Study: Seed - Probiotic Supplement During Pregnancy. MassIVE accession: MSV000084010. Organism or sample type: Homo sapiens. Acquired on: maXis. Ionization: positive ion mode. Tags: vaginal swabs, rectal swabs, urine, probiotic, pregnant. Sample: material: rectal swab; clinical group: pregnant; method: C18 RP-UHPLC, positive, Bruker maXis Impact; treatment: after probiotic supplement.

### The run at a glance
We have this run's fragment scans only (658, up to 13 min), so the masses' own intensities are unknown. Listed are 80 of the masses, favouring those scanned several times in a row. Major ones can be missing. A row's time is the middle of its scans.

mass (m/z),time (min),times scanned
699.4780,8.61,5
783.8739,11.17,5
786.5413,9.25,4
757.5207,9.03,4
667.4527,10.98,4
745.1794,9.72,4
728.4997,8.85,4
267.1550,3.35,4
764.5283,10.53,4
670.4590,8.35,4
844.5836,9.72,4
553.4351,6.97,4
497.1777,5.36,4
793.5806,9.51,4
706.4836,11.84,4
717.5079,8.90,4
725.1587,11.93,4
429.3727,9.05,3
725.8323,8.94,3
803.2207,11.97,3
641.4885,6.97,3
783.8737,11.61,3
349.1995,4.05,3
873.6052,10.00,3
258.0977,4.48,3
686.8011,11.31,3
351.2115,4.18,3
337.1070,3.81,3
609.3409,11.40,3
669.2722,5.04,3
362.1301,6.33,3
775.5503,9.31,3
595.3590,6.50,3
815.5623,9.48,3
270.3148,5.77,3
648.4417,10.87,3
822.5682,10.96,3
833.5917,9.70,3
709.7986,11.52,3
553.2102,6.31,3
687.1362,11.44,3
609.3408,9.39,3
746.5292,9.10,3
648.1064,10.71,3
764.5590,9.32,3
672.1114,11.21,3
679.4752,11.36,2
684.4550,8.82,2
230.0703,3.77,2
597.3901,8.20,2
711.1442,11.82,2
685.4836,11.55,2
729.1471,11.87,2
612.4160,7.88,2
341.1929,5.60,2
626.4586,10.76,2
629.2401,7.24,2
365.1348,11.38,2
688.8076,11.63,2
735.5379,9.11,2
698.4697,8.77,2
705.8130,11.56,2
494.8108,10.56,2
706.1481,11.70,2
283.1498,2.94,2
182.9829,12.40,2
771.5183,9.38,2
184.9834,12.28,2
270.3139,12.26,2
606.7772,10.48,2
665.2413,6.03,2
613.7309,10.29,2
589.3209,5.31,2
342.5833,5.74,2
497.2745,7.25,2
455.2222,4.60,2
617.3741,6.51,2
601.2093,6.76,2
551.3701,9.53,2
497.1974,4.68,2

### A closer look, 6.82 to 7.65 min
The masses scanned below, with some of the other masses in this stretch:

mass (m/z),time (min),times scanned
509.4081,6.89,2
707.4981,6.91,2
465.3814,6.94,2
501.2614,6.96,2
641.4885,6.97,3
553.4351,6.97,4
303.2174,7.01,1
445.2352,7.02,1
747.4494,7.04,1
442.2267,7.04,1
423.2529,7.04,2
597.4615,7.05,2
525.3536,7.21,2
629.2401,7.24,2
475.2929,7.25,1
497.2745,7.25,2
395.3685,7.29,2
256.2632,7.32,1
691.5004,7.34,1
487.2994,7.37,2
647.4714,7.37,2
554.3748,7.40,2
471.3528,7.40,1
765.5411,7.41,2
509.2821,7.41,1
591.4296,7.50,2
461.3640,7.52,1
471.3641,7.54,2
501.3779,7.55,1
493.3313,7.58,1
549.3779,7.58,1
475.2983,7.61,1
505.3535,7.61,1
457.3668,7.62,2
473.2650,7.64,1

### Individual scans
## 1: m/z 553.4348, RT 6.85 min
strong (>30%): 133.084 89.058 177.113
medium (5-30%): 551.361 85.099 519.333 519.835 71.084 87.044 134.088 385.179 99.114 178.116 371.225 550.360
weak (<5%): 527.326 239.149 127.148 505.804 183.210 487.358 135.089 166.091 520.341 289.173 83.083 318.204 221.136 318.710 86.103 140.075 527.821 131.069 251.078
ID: Best ion formula, uncertain: C29H61O9+. This scan alone may not settle the call.
Ranked candidates for C29H60O9 [M+H]+: CCCCCCCCCCCCCOCCOCCOCCOCCOCCOCCOCCOCCO 0.23 | CC(C)CCCCCCCCCCOCCOCCOCCOCCOCCOCCOCCOCCO 0.03 | not listed 0.74
Peak assignments: 71.084 = C5H11+ | 87.044 = C4H7O2+ | 133.084 = C6H13O3+ | 177.113 = C8H17O4+ | 239.149 = C10H23O6+ | 371.225 = C16H35O9+

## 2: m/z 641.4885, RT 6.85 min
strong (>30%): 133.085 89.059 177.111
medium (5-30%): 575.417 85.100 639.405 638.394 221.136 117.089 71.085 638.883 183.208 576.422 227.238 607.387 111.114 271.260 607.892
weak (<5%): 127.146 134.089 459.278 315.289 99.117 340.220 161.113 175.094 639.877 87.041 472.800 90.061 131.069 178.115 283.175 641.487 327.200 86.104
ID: Tentatively C13-Alcohol-10-ethoxylate, CCCCCCCCCCCCCOCCOCCOCCOCCOCCOCCOCCOCCOCCOCCO or a related isomer (C33H68O11, [M+H]+). Class: Organooxygen compounds.
Ranked candidates for C33H68O11 [M+H]+: C13-Alcohol-10-ethoxylate, CCCCCCCCCCCCCOCCOCCOCCOCCOCCOCCOCCOCCOCCOCCO 0.34 | CC(C)CCCCCCCCCCOCCOCCOCCOCCOCCOCCOCCOCCOCCOCCO 0.03 | not listed 0.63
Peak assignments: 71.085 = C5H11+ | 85.100 = C6H13+ | 89.059 = C4H9O2+ | 99.117 = C7H15+ | 133.085 = C6H13O3+ | 177.111 = C8H17O4+ | 221.136 = C10H21O5+ | 227.238 = C15H31O+ | 315.289 = C19H39O3+ | 459.278 = C20H43O11+ | 575.417 = C31H59O9+ | 641.487 = precursor

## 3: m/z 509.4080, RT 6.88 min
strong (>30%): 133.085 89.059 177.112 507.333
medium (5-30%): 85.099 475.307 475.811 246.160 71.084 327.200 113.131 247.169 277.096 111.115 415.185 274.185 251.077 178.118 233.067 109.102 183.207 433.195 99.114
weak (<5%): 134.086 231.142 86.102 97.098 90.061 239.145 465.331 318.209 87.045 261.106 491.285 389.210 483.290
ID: Best ion formula, uncertain: C27H57O8+.
Ranked candidates for C27H56O8 [M+H]+: CCCCCCCCCCCCCOCCOCCOCCOCCOCCOCCOCCO 0.18 | CC(C)CCCCCCCCCCOCCOCCOCCOCCOCCOCCOCCO 0.09 | not listed 0.73
Peak assignments: 109.102 = C8H13+ | 113.131 = C8H17+ | 247.169 = C16H23O2+ | 327.200 = C14H31O8+

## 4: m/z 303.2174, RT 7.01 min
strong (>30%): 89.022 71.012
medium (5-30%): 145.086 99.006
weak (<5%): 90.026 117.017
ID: [M+H]+ of C16H30O5; best candidate, uncertain: dibutyl 2-butoxybutanedioate, CCCCOC(=O)CC(OCCCC)C(=O)OCCCC.
Ranked candidates for C16H30O5 [M+H]+: dibutyl 2-butoxybutanedioate, CCCCOC(=O)CC(OCCCC)C(=O)OCCCC 0.58 | bis(2-methylpropyl) 2-(2-methylpropoxy)butanedioate, CC(C)COC(=O)CC(OCC(C)C)C(=O)OCC(C)C 0.09 | not listed 0.33
Peak assignments: 71.012 = C3H3O2+ | 89.022 = C3H5O3+ | 99.006 = C4H3O3+ | 145.086 = C7H13O3+

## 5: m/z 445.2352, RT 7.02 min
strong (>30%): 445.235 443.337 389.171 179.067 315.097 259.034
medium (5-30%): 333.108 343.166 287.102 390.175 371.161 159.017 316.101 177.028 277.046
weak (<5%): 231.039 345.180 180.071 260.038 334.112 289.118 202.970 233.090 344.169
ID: Best ion formula, uncertain: C20H39NaO7P+.
Peak assignments: 159.017 = C4H9NaO3P+ | 177.028 = C4H11NaO4P+ | 179.067 = C8H12NaO3+ | 259.034 = C8H13NaO6P+ | 277.046 = C8H15NaO7P+ | 287.102 = C11H21NaO5P+ | 315.097 = C12H21NaO6P+ | 333.108 = C12H23NaO7P+ | 371.161 = C16H29NaO6P+ loss of C4H10O | 389.171 = C16H31NaO7P+ loss of C4H8 | 445.235 = precursor

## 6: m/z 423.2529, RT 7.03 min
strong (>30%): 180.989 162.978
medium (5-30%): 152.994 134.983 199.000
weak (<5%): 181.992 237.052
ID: [M+H]+ of C20H39O7P; best candidate, uncertain: dibutyl 2-dibutoxyphosphorylbutanedioate, CCCCOC(=O)CC(C(=O)OCCCC)P(=O)(OCCCC)OCCCC.
Ranked candidates for C20H39O7P [M+H]+: dibutyl 2-dibutoxyphosphorylbutanedioate, CCCCOC(=O)CC(C(=O)OCCCC)P(=O)(OCCCC)OCCCC 0.64 | not listed 0.36
Peak assignments: 134.983 = C3H4O4P+ | 152.994 = C3H6O5P+ | 162.978 = C4H4O5P+ | 180.989 = C4H6O6P+ | 199.000 = C4H8O7P+ | 237.052 = C8H14O6P+

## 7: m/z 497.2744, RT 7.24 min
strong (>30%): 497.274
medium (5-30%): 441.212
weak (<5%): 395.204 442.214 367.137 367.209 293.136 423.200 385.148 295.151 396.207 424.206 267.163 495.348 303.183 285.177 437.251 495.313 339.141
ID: Likely formula C24H42O9 ([M+Na]+, ion C24H42NaO9+). This ion alone may not settle the call.
Peak assignments: 293.136 = C14H22NaO5+ | 303.183 = C15H27O6+ | 367.137 = C16H24NaO8+ | 385.148 = C16H26NaO9+ | 423.200 = C20H32NaO8+ loss of C4H10O | 437.251 = C22H38NaO7+ loss of C2H4O2 | 441.212 = C20H34NaO9+ loss of C4H8 | 497.274 = precursor

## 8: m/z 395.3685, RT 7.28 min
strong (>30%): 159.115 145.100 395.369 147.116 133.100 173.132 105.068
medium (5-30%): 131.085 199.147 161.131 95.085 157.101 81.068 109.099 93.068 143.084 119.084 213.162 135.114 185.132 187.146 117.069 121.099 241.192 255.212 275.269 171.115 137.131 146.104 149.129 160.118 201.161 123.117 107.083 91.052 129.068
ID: Best ion formula, uncertain: C29H47+.
Ranked candidates: Ikshusterol, CCC(CCC(C)C1CCC2C3C(O)C=C4CC(O)CCC4(C)C3CCC12C)C(C)C as [M+H-2H2O]+ 0.19 | Stigmast-4-ene-3,6-diol, CCC(CCC(C)C1CCC2C3CC(O)C4=CC(O)CCC4(C)C3CCC12C)C(C)C as [M+H-2H2O]+ 0.04 | CCC(CCC(C)C1CCC2C3C=CC4=CC=CCC4(C)C3CCC12C)C(C)C as [M+H]+ 0.04 | not listed 0.73
Peak assignments: 81.068 = C6H9+ | 95.085 = C7H11+ | 117.069 = C9H9+ | 121.099 = C9H13+ | 123.117 = C9H15+ | 131.085 = C10H11+ | 133.100 = C10H13+ | 137.131 = C10H17+ | 143.084 = C11H11+ | 145.100 = C11H13+ | 147.116 = C11H15+ | 157.101 = C12H13+ | 159.115 = C12H15+ | 161.131 = C12H17+ | 171.115 = C13H15+ | 173.132 = C13H17+ | 185.132 = C14H17+ | 187.146 = C14H19+ | 199.147 = C15H19+ | 213.162 = C16H21+ | 255.212 = C19H27+ | 395.369 = precursor

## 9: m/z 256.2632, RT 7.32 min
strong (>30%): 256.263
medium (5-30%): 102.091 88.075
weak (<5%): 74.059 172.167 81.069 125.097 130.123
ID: [M+H]+ of C16H33NO; probably amylamine-C11:0, CCCCCCCCCCC(=O)NCCCCC or a near isomer.
Peak assignments: 74.059 = C3H8NO+ | 81.069 = C6H9+ | 88.075 = C4H10NO+ | 102.091 = C5H12NO+ | 125.097 = C8H13O+ | 130.123 = C7H16NO+ | 256.263 = precursor

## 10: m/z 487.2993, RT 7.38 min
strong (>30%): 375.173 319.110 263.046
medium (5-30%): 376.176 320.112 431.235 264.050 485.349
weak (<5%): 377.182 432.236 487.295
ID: [M+H]+ of C29H43O4P; best candidate, uncertain: CC(C)(C)c1cc2c(c(C(C)(C)C)c1)OP(=O)(O)Oc1c(cc(C(C)(C)C)cc1C(C)(C)C)C2. Class: Organic phosphoric acids and derivatives.
Ranked candidates for C29H43O4P [M+H]+: CC(C)(C)c1cc2c(c(C(C)(C)C)c1)OP(=O)(O)Oc1c(cc(C(C)(C)C)cc1C(C)(C)C)C2 0.58 | not listed 0.42
Peak assignments: 263.046 = C13H12O4P+ | 319.110 = C17H20O4P+ | 375.173 = C21H28O4P+ | 431.235 = C25H36O4P+ loss of C4H8 | 487.295 = precursor

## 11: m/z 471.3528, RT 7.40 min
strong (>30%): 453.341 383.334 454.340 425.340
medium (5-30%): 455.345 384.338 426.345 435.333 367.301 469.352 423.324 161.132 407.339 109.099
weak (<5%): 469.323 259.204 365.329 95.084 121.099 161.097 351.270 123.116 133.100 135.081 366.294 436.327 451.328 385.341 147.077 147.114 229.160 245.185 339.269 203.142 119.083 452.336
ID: Best ion formula, uncertain: C30H47O4+. This scan alone may not settle the call.
Ranked candidates for C30H46O4 [M+H]+: CC1(C)CCC2(C)CCC3(C)C(=CC4OC(=O)CC5(C)C(C(C)(C)C(=O)O)CCC3(C)C45)C2C1 0.07 | enoxolone, CC1(C(=O)O)CCC2(C)CCC3(C)C(=CC(=O)C4C5(C)CCC(O)C(C)(C)C5CCC43C)C2C1 0.03 | not listed 0.90
Peak assignments: 95.084 = C7H11+ | 161.097 = C11H13O+ | 161.132 = C12H17+ | 259.204 = C18H27O+ | 367.301 = C26H39O+ | 383.334 = C27H43O+ loss of C3H4O3 | 423.324 = C29H43O2+ loss of CH4O2 | 425.340 = C29H45O2+ loss of CH2O2 | 453.341 = C30H45O3+ loss of H2O

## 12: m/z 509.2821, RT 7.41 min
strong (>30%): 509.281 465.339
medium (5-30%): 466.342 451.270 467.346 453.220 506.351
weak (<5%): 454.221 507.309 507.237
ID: Comes out with scan 10, and together they fit one molecule, C29H43O4P, as [M+H]+ there and [M+Na]+ here. The ion is then C29H43NaO4P+.

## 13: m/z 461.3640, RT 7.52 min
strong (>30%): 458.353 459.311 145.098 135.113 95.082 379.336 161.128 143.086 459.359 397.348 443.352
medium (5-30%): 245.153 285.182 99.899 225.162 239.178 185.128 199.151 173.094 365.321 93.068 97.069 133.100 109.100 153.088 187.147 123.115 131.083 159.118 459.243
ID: Best ion formula, uncertain: C29H49O4+.

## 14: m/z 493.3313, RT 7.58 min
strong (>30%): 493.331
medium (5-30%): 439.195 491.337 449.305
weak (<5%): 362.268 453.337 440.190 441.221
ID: Best ion formula, uncertain: C30H46NaO4+. This ion alone may not settle the call.

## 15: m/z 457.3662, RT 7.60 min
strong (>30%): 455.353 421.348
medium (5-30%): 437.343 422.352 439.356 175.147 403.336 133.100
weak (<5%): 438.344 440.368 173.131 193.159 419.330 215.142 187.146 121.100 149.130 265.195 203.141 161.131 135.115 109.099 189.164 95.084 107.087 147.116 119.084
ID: Mass differences fit H2O to 439.356, 2 H2O to 421.348. Candidate ion formulas, none certain: C30H49O3+, score 0.65; C28H50NaO3+, score 0.09. Under C30H49O3+: peaks explained: 439.356 C30H47O2+, 421.348 C30H45O+, 403.336 C30H43+, 215.142 C15H19O+, 193.159 C13H21O+, 187.146 C14H19+, 175.147 C13H19+, 173.131 C13H17+, 133.100 C10H13+, 121.100 C9H13+.

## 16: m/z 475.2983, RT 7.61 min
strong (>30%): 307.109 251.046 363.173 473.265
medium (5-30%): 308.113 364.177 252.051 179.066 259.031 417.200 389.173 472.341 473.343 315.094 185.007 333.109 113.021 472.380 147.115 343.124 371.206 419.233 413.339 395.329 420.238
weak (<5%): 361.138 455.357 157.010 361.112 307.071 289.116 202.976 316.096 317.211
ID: [M+H]+ of C28H43O4P; best candidate, uncertain: bis(2,4-ditert-butylphenyl) hydrogen phosphate, CC(C)(C)c1ccc(OP(=O)(O)Oc2ccc(C(C)(C)C)cc2C(C)(C)C)c(C(C)(C)C)c1. This scan alone may not settle the call.
Ranked candidates for C28H43O4P [M+H]+: bis(2,4-ditert-butylphenyl) hydrogen phosphate, CC(C)(C)c1ccc(OP(=O)(O)Oc2ccc(C(C)(C)C)cc2C(C)(C)C)c(C(C)(C)C)c1 0.54 | not listed 0.46
Peak assignments: 251.046 = C12H12O4P+ | 307.109 = C16H20O4P+ | 363.173 = C20H28O4P+ | 395.329 = C28H43O+ loss of HPO3 | 419.233 = C24H36O4P+ loss of C4H8

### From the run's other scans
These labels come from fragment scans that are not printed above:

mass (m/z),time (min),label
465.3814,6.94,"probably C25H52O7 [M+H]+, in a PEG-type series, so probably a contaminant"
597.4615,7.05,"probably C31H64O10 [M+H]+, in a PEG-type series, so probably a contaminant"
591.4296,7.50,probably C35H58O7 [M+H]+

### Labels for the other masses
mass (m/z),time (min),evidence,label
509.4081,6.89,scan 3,"tentatively C27H57O8+, in a PEG-type series, so probably a contaminant"
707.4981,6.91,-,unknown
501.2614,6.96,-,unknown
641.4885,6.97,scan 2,"tentatively C13-Alcohol-10-ethoxylate or an isomer, C33H68O11 [M+H]+, usually a lab contaminant"
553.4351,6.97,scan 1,"tentatively C29H61O9+, in a PEG-type series, so probably a contaminant"
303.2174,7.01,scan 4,"tentatively dibutyl 2-butoxybutanedioate, C16H30O5 [M+H]+, usually a lab contaminant"
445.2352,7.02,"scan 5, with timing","probably [M+Na]+ of the molecule that gives 423.2529 (tentatively dibutyl 2-dibutoxyphosphorylbutanedioate), usually a lab contaminant"
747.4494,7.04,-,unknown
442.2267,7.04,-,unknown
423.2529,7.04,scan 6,"tentatively dibutyl 2-dibutoxyphosphorylbutanedioate, C20H39O7P [M+H]+, usually a lab contaminant"
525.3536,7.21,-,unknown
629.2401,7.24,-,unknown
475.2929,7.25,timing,probably [M+H]+ of the molecule that gives 497.2745 (C24H42O9)
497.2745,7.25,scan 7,probably C24H42O9 [M+Na]+
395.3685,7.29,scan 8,tentatively C29H47+
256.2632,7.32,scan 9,"likely amylamine-C11:0 or an isomer, C16H33NO [M+H]+"
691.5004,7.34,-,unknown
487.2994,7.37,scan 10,"tentatively CC(C)(C)c1cc2c(c(C(C)(C)C)c1)OP(=O)(O)Oc1c(cc(C(C)(C)C)cc1C(C)(C)C)C2, C29H43O4P [M+H]+, usually a lab contaminant"
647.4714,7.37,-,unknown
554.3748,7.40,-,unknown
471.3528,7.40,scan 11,tentatively C30H47O4+
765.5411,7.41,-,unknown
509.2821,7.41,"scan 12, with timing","probably [M+Na]+ of the molecule that gives 487.2994 (C29H43O4P), usually a lab contaminant"
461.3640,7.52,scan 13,tentatively C29H49O4+
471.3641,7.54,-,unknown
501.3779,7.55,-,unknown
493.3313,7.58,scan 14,tentatively C30H46NaO4+
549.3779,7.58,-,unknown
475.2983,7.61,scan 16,"tentatively bis(2,4-ditert-butylphenyl) hydrogen phosphate, C28H43O4P [M+H]+, usually a lab contaminant"
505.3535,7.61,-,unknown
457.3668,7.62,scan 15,unknown
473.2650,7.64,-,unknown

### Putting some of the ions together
- At 7.04 min, 2 masses probably come from one molecule, tentatively dibutyl 2-dibutoxyphosphorylbutanedioate (C20H39O7P), usually a lab contaminant: 423.2529 [M+H]+ and 445.2352 [M+Na]+.
- At 7.25 min, 2 masses probably come from one molecule, C24H42O9: 497.2745 [M+Na]+ and 475.2929 [M+H]+.
- At 7.37 min, 2 masses probably come from one molecule, tentatively CC(C)(C)c1cc2c(c(C(C)(C)C)c1)OP(=O)(O)Oc1c(cc(C(C)(C)C)cc1C(C)(C)C)C2 (C29H43O4P), usually a lab contaminant: 487.2994 [M+H]+ and 509.2821 [M+Na]+.